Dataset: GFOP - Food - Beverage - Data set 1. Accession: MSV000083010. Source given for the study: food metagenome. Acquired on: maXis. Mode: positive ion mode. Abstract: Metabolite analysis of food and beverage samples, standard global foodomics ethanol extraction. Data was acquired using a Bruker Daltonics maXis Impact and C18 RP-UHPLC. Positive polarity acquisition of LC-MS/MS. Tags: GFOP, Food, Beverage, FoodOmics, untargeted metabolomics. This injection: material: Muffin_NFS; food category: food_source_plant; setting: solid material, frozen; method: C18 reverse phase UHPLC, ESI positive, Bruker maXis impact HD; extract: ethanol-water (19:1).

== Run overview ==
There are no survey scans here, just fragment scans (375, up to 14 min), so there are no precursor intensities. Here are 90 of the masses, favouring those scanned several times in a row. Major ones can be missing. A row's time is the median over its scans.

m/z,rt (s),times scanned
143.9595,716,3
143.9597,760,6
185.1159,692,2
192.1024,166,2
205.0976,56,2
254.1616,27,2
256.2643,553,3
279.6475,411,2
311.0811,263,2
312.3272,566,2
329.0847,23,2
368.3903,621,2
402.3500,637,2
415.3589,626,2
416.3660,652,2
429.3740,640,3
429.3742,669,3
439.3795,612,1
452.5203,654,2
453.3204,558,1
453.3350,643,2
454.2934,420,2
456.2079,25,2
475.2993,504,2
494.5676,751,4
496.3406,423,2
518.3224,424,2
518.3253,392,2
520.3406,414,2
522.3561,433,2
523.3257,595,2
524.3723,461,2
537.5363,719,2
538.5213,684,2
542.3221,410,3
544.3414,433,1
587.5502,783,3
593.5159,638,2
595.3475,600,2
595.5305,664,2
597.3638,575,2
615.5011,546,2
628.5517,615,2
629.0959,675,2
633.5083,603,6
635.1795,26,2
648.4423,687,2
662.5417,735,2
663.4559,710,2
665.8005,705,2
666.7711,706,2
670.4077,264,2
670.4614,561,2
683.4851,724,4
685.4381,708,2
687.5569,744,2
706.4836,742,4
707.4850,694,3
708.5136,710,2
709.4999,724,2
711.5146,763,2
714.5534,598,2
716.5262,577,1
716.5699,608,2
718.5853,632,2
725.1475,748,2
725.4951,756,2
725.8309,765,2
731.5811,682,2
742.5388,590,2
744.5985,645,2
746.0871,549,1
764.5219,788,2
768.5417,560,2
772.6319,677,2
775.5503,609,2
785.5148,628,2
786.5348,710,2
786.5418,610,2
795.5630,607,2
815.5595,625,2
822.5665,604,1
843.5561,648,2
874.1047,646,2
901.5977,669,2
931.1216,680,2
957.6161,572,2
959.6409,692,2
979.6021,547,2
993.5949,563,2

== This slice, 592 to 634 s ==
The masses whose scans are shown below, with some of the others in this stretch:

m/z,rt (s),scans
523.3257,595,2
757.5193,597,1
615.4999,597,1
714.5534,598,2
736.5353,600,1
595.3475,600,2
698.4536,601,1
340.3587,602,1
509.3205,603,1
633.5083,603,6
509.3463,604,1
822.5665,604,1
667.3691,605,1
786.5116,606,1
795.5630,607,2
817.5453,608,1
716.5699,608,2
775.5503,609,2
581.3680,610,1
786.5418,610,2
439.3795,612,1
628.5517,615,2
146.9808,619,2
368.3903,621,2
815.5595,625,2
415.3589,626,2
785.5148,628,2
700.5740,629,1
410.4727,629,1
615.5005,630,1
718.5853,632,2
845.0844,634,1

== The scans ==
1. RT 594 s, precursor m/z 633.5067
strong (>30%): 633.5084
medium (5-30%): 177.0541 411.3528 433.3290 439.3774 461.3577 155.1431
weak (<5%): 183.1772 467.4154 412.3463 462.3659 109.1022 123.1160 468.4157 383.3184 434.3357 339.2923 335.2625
The ion is C37H70NaO6+. This scan alone may not settle the call.

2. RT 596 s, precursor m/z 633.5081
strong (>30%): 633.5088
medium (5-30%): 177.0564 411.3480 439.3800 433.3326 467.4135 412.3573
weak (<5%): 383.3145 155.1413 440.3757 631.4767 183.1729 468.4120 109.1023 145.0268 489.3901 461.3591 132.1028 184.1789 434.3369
The ion is C37H70NaO6+. This scan alone may not settle the call.

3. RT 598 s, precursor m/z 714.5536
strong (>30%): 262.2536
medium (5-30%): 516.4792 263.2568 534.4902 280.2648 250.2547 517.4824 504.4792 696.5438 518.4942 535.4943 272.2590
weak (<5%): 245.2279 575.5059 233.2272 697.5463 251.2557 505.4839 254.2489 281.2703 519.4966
Neutral losses: C6H12O6 to 534.4902. A weak lead: HexCer 34:2;O3, C40H75NO9, [M+H]+.

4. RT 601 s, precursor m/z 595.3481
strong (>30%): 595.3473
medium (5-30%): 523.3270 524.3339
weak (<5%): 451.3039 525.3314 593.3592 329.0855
Ion C30H52NaO10+, likely [M+Na]+ of C30H52O10; structure open. Likely class: Carboxylic acids and derivatives.
Structure candidates for C30H52O10 [M+Na]+, most likely first: CC(C)CCCCCCCCCCCCCCC(=O)OC(C)C(=O)OC(C)C(=O)OC(C)C(=O)OC(C)C(=O)O (23%) | CCCCCCCCCCCCCCCCCC(=O)OC(C)C(=O)OC(C)C(=O)OC(C)C(=O)OC(C)C(=O)O (15%) | not listed (62%)

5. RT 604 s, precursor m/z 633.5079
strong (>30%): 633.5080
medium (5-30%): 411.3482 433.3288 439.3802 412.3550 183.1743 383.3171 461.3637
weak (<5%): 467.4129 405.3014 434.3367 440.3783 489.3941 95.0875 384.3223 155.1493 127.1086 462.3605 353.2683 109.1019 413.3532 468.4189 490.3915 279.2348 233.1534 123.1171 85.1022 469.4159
Ion C37H70NaO6+, likely [M+Na]+ of C37H70O6; structure open. Likely class: Glycerolipids.

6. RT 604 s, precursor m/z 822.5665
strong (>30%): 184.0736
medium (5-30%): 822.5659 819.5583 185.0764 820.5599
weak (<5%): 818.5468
Best ion formula, uncertain: C46H81NO9P+. This ion alone may not settle the call.

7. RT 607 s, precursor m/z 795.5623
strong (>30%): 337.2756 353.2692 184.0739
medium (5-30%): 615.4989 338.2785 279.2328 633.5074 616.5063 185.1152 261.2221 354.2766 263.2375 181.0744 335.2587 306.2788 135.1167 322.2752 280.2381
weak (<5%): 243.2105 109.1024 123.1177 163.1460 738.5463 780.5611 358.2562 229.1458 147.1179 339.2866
Neutral losses: C6H12O6 to 615.4989. Low-mass fragments fit 135.1167 C10H15+.

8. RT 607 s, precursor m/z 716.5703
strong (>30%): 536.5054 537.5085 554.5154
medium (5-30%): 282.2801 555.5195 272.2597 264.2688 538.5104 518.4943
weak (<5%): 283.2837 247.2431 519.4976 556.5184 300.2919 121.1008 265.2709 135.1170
Ion C40H78NO9+, likely [M+H]+ of C40H77NO9; structure open. Likely class: Sphingolipids.

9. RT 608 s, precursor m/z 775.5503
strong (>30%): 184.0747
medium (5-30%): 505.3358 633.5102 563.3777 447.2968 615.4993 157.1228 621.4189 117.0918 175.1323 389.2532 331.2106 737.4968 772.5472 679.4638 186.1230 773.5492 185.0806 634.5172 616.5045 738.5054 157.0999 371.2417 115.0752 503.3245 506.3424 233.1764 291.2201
Low-mass fragments fit 157.1228 C9H17O2+, 117.0918 C6H13O2+.

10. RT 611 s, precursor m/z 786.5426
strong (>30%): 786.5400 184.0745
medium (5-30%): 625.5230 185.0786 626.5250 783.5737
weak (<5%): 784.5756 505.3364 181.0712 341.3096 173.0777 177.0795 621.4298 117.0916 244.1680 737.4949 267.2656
The ion is C44H78NNaO7P+. Likely class: Glycerophospholipids. This ion alone may not settle the call.

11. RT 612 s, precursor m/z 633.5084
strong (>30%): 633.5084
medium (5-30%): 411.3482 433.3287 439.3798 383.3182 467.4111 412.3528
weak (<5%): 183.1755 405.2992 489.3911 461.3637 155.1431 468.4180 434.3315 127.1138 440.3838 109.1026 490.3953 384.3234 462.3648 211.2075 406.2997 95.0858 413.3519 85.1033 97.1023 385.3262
Ion C37H70NaO6+, likely [M+Na]+ of C37H70O6; structure open. Likely class: Glycerolipids.

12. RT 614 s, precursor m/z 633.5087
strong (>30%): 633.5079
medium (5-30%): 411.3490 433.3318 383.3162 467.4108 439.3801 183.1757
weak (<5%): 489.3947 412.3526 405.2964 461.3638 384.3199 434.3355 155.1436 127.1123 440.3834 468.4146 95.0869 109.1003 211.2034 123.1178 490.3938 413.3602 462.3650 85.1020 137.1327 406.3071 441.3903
Ion C37H70NaO6+, likely [M+Na]+ of C37H70O6; structure open. Likely class: Glycerolipids.

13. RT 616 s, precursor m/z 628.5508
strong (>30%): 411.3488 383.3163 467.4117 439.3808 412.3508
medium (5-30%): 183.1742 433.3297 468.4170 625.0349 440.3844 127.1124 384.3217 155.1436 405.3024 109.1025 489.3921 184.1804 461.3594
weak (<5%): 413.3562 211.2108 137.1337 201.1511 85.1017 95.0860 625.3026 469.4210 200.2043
triacylglycerol; TG 34:0; C37H70O6; [M+NH4]+.

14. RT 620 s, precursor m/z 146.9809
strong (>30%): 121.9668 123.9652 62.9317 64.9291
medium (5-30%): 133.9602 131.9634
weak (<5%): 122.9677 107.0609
Reads as inorganic or metal-containing ion.

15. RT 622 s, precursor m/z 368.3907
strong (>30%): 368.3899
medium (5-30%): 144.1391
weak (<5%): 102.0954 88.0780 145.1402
Ion C24H50NO+, likely [M+H]+ of C24H49NO; structure open.
Structure candidates for C24H49NO [M+H]+, most likely first: N-hexadecyloctanamide, CCCCCCCCCCCCCCCCNC(=O)CCCCCCC (45%) | not listed (55%)

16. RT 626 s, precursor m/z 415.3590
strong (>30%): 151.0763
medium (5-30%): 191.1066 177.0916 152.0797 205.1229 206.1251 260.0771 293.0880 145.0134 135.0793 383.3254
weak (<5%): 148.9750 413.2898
Best ion formula, uncertain: C28H47O2+. This scan alone may not settle the call.
Structure candidates for C28H46O2 [M+H]+, most likely first: CC(C)=CCCC(C)CCCC(C)CCCC1(C)CCc2cc(O)c(C)c(C)c2O1 (11%) | CC(C)=CCCC(C)CCCC(C)CCCC1(C)CCc2c(C)c(O)cc(C)c2O1 (5%) | not listed (84%)

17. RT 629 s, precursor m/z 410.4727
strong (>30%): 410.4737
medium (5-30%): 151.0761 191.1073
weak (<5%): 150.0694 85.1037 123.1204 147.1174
Low-mass fragments fit 151.0761 C9H11O2+, 147.1174 C11H15+.

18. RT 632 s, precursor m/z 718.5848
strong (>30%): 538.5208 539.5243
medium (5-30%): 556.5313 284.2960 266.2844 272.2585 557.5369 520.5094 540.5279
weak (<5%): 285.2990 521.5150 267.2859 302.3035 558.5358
Neutral losses: C6H10O5 to 556.5313, C6H12O6 to 538.5208. Probably HexCer 34:0;O3, C40H79NO9, as [M+H]+.

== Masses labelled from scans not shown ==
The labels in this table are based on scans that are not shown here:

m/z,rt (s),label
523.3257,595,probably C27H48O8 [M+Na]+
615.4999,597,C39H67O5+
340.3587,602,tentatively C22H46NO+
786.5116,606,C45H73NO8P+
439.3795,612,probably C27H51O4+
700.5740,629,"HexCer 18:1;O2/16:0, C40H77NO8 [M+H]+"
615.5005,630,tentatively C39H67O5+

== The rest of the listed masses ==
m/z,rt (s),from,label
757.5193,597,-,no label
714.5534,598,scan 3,"tentatively HexCer 34:2;O3, C40H75NO9 [M+H]+"
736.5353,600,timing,probably [M+Na]+ of the molecule that gives 714.5534 (tentatively HexCer 34:2;O3)
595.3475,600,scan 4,probably C30H52O10 [M+Na]+
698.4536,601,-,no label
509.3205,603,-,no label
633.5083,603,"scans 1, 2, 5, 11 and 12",probably C37H70O6 [M+Na]+
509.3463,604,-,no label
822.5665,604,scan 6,tentatively C46H81NO9P+
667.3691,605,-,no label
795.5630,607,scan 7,no label
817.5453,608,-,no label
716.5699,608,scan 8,probably C40H77NO9 [M+H]+
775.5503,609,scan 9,no label
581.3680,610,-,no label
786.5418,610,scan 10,probably C44H78NNaO7P+
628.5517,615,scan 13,"TG 34:0, C37H70O6 [M+NH4]+"
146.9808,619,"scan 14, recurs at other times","probably an inorganic or metal-containing ion (perhaps background, or a peak's tail)"
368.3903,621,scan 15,probably C24H49NO [M+H]+
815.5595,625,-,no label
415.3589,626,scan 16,tentatively C28H47O2+
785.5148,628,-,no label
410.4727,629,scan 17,no label
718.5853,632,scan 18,"likely HexCer 34:0;O3, C40H79NO9 [M+H]+"
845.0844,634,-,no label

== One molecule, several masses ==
- At 598 s, 2 masses probably come from one molecule, tentatively HexCer 34:2;O3 (C40H75NO9): 714.5534 [M+H]+ and 736.5353 [M+Na]+.